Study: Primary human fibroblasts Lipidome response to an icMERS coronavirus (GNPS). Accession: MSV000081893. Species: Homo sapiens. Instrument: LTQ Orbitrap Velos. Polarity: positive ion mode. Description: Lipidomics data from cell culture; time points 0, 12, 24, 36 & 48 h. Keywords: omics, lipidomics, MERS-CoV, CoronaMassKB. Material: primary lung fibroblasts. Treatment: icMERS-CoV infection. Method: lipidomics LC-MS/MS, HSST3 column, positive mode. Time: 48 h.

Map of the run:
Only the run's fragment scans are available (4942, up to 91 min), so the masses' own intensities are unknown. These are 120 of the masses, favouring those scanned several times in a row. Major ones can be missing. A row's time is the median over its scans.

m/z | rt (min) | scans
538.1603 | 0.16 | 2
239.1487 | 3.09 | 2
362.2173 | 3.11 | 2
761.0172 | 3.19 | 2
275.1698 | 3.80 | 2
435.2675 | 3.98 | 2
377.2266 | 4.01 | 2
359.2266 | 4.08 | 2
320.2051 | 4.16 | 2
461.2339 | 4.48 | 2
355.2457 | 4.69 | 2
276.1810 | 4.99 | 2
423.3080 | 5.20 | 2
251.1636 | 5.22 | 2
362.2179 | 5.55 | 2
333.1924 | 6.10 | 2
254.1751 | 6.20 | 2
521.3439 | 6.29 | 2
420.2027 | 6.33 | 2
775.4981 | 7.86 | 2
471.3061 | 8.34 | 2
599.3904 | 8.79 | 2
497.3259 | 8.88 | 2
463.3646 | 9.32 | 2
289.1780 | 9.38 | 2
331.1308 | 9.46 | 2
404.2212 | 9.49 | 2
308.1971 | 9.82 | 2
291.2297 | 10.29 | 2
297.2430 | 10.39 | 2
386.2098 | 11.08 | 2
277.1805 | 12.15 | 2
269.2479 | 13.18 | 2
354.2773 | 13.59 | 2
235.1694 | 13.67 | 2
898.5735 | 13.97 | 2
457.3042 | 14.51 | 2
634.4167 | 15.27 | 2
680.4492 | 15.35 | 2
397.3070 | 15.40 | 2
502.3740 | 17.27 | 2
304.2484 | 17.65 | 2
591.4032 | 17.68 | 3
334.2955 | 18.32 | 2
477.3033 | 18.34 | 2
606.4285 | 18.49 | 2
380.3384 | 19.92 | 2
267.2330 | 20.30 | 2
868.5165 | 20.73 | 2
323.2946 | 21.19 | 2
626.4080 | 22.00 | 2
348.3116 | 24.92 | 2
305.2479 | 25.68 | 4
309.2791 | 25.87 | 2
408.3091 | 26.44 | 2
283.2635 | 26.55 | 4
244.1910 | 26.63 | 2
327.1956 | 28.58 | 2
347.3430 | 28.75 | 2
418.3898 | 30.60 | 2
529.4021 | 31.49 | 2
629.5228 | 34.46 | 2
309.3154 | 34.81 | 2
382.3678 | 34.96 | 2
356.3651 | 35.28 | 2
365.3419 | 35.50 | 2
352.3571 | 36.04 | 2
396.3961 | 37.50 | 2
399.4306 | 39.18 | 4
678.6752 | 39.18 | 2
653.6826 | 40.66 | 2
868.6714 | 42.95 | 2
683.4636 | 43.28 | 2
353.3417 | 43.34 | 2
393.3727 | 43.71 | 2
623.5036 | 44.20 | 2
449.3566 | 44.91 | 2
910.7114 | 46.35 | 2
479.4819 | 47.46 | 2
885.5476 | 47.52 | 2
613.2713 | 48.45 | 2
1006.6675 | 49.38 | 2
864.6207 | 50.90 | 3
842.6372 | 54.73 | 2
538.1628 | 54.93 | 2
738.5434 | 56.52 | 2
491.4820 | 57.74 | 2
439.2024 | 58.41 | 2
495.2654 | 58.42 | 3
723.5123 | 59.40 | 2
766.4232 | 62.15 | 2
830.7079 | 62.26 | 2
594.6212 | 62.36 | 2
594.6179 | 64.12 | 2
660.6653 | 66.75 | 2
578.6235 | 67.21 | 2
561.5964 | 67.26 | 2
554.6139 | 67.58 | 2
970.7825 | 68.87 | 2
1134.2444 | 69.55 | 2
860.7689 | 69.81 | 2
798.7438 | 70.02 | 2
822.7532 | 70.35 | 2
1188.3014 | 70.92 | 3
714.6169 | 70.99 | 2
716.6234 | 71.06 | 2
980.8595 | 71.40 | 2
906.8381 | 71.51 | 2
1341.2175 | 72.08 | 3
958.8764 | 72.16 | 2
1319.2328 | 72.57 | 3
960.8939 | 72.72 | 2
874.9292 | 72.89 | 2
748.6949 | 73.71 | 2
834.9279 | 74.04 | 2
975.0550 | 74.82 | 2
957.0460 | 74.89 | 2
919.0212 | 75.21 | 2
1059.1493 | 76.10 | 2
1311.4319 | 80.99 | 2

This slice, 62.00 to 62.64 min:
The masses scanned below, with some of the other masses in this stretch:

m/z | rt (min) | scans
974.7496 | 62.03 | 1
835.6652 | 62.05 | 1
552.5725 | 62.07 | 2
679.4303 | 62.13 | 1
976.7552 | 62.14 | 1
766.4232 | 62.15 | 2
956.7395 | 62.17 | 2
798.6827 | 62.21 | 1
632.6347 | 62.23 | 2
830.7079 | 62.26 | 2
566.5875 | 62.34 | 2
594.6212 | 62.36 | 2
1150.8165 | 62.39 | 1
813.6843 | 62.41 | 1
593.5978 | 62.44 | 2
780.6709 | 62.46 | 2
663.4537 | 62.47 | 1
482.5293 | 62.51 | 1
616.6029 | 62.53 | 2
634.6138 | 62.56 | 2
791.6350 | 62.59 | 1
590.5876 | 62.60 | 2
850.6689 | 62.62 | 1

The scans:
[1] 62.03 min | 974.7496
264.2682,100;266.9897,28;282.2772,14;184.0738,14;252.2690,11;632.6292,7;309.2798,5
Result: C54H104NO13+; most likely C54H103NO13 as [M+H]+. No structure assigned. This scan alone may not settle the call.
Peaks:
- m/z 309.2798 C20H37O2+
- m/z 282.2772 C18H36NO+
- m/z 264.2682 C18H34N+
- m/z 252.2690 C17H34N+

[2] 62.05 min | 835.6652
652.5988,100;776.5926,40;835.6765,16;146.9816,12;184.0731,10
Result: C47H93N2NaO6P+; most likely C47H93N2O6P as [M+Na]+. No structure assigned. Likely class: Sphingolipids.
Peaks:
- m/z 776.5926 C44H84NNaO6P+ (loss of C3H9N)
- m/z 146.9816 C2H5NaO4P+

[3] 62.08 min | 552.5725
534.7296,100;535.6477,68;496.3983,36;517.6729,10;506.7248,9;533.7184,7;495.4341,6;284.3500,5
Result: Best ion formula, uncertain: C36H74NO2+.

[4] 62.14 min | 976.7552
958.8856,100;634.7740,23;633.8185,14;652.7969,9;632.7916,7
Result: Best ion formula, uncertain: C54H104NO13+. The selected precursor is its M+2 isotope peak.

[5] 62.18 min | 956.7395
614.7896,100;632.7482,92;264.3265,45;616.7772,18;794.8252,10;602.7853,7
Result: Ion formula C54H102NO12+; adduct and structure open. This scan alone may not settle the call. Much of the strong signal is not assigned to this ion.

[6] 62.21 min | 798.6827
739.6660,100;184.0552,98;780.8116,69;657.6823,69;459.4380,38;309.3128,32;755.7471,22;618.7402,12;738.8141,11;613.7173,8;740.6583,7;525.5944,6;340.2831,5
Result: Ion formula C47H92NO8+; adduct and structure open. This scan alone may not settle the call.

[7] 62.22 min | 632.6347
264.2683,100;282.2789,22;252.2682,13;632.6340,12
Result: Fragments are those of a ceramide. Mass fits Cer 18:1;O2/24:0, C42H83NO3, as [M+H-H2O]+.
Peaks:
- m/z 632.6340 precursor
- m/z 282.2789 C18H36NO+
- m/z 264.2683 C18H34N+
- m/z 252.2682 C17H34N+

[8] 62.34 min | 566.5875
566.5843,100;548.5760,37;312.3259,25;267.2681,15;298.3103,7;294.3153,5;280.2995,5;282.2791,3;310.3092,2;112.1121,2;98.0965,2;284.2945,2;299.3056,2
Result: C37H76NO2+; most likely C37H75NO2 as [M+H]+. No structure assigned.
Peaks:
- m/z 566.5843 precursor
- m/z 548.5760 C37H74NO+ (loss of H2O)
- m/z 312.3259 C20H42NO+
- m/z 310.3092 C20H40NO+
- m/z 298.3103 C19H40NO+
- m/z 294.3153 C20H40N+
- m/z 284.2945 C18H38NO+
- m/z 282.2791 C18H36NO+
- m/z 280.2995 C19H38N+
- m/z 267.2681 C18H35O+
- m/z 112.1121 C7H14N+
- m/z 98.0965 C6H12N+

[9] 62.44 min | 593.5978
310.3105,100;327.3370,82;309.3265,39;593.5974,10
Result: C38H77N2O2+; most likely C38H76N2O2 as [M+H]+. No structure assigned.
Peaks:
- m/z 593.5974 precursor
- m/z 327.3370 C20H43N2O+
- m/z 310.3105 C20H40NO+
- m/z 309.3265 C20H41N2+
Ranked candidates for C38H76N2O2 [M+H]+:
- CCCCCCCCCCCCCCCCCC(=O)NCCNC(=O)CCCCCCCCCCCCCCCCC: 0.55
- other: 0.45

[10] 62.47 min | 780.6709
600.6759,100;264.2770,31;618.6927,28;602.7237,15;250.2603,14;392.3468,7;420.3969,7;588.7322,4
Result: Ion formula C47H90NO7+; adduct and structure open. This scan alone may not settle the call.

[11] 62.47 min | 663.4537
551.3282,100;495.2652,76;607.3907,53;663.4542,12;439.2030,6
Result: [M+H]+ of C42H63O4P; probably Tris(2,4-di-tert-butylphenyl)phosphate, CC(C)(C)c1ccc(OP(=O)(Oc2ccc(C(C)(C)C)cc2C(C)(C)C)Oc2ccc(C(C)(C)C)cc2C(C)(C)C)c(C(C)(C)C)c1 or a near isomer. Likely class: Organic phosphoric acids and derivatives.
Peaks:
- m/z 663.4542 precursor
- m/z 607.3907 C38H56O4P+ (loss of C4H8)
- m/z 551.3282 C34H48O4P+
- m/z 495.2652 C30H40O4P+
- m/z 439.2030 C26H32O4P+
Ranked candidates for C42H63O4P [M+H]+:
- Tris(2,4-di-tert-butylphenyl)phosphate, CC(C)(C)c1ccc(OP(=O)(Oc2ccc(C(C)(C)C)cc2C(C)(C)C)Oc2ccc(C(C)(C)C)cc2C(C)(C)C)c(C(C)(C)C)c1: 0.40
- tris(3,5-ditert-butylphenyl) phosphate, CC(C)(C)c1cc(OP(=O)(Oc2cc(C(C)(C)C)cc(C(C)(C)C)c2)Oc2cc(C(C)(C)C)cc(C(C)(C)C)c2)cc(C(C)(C)C)c1: 0.04
- other: 0.56

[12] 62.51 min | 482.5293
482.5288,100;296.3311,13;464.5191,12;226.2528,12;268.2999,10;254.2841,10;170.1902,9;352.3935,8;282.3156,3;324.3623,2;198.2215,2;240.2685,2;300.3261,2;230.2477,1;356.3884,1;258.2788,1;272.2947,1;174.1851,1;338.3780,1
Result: C32H68NO+; most likely C32H67NO as [M+H]+. No structure assigned. Likely class: Organonitrogen compounds.
Peaks:
- m/z 482.5288 precursor
- m/z 464.5191 C32H66N+ (loss of H2O)
- m/z 356.3884 C23H50NO+
- m/z 352.3935 C24H50N+
- m/z 338.3780 C23H48N+
- m/z 324.3623 C22H46N+
- m/z 300.3261 C19H42NO+
- m/z 296.3311 C20H42N+
- m/z 282.3156 C19H40N+
- m/z 272.2947 C17H38NO+
- m/z 268.2999 C18H38N+
- m/z 258.2788 C16H36NO+
- m/z 254.2841 C17H36N+
- m/z 240.2685 C16H34N+
- m/z 230.2477 C14H32NO+
- m/z 226.2528 C15H32N+
- m/z 198.2215 C13H28N+
- m/z 174.1851 C10H24NO+
- m/z 170.1902 C11H24N+
Ranked candidates for C32H67NO [M+H]+:
- CCCCCCCCCCCCCCCCCC[NH+]([O-])CCCCCCCCCCCCCC (in silico): 0.07
- N,N-dihexadecylhydroxylamine, CCCCCCCCCCCCCCCCN(O)CCCCCCCCCCCCCCCC: 0.06
- other: 0.87

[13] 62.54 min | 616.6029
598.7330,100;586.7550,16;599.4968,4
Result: Ion formula C41H78NO2+; adduct and structure open. This scan alone may not settle the call. Much of the strong signal is not assigned to this ion.

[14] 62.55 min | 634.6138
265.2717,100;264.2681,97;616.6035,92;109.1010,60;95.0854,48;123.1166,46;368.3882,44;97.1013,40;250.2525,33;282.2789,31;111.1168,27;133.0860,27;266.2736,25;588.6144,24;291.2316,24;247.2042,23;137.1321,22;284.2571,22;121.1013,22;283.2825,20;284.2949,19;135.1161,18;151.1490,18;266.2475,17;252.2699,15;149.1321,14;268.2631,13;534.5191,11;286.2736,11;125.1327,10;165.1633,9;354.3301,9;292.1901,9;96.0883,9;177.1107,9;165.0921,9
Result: [M+H]+ of Cer 41:2;O2, C41H79NO3 (rule-based lipid annotation).
Peaks:
- m/z 616.6035 C41H78NO2+ (loss of H2O)
- m/z 534.5191 C39H66+•
- m/z 368.3882 C24H50NO+
- m/z 291.2316 C19H31O2+
- m/z 286.2736 C17H36NO2+
- m/z 284.2949 C18H38NO+
- m/z 284.2571 C17H34NO2+
- m/z 282.2789 C18H36NO+
- m/z 268.2631 C17H34NO+
- m/z 266.2475 C17H32NO+
- m/z 264.2681 C18H34N+
- m/z 252.2699 C17H34N+
- m/z 250.2525 C17H32N+
- m/z 247.2042 C17H27O+
- m/z 165.1633 C12H21+
- m/z 151.1490 C11H19+
- m/z 149.1321 C11H17+
- m/z 137.1321 C10H17+
- m/z 135.1161 C10H15+
- m/z 125.1327 C9H17+
- m/z 123.1166 C9H15+
- m/z 121.1013 C9H13+
- m/z 111.1168 C8H15+
- m/z 109.1010 C8H13+
- m/z 97.1013 C7H13+
- m/z 95.0854 C7H11+

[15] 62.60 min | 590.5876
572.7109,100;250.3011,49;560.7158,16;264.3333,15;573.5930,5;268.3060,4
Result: Likely inorganic or metal-containing ion.

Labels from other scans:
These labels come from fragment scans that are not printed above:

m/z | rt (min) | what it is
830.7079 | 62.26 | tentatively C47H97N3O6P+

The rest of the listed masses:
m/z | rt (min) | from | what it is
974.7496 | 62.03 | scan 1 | probably C54H103NO13 [M+H]+
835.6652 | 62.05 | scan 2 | probably C47H93N2O6P [M+Na]+
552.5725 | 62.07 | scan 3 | tentatively C36H74NO2+
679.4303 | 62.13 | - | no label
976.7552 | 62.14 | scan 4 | perhaps an isotope peak of C54H104NO13+
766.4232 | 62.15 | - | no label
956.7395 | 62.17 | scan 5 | probably C54H102NO12+ (the spectrum may be mixed)
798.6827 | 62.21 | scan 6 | probably C47H92NO8+
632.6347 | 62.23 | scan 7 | Cer 18:1;O2/24:0, C42H83NO3 [M+H-H2O]+
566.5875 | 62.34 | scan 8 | probably C37H75NO2 [M+H]+
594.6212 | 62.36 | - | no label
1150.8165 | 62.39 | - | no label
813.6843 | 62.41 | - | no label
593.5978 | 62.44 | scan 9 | probably C38H76N2O2 [M+H]+
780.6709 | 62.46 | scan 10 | probably C47H90NO7+
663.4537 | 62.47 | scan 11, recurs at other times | likely Tris(2,4-di-tert-butylphenyl)phosphate or an isomer, C42H63O4P [M+H]+, usually a lab contaminant (perhaps background, or a peak's tail)
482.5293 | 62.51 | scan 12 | probably C32H67NO [M+H]+
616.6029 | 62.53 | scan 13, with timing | probably [M+H-H2O]+ of the molecule that gives 634.6138 (Cer 41:2;O2)
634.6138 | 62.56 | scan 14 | Cer 41:2;O2, C41H79NO3 [M+H]+
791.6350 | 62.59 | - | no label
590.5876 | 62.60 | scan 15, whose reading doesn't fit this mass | no label
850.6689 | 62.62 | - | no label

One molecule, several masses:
- At 62.56 min, 2 masses probably come from one molecule, Cer 41:2;O2 (C41H79NO3): 634.6138 [M+H]+ and 616.6029 [M+H-H2O]+.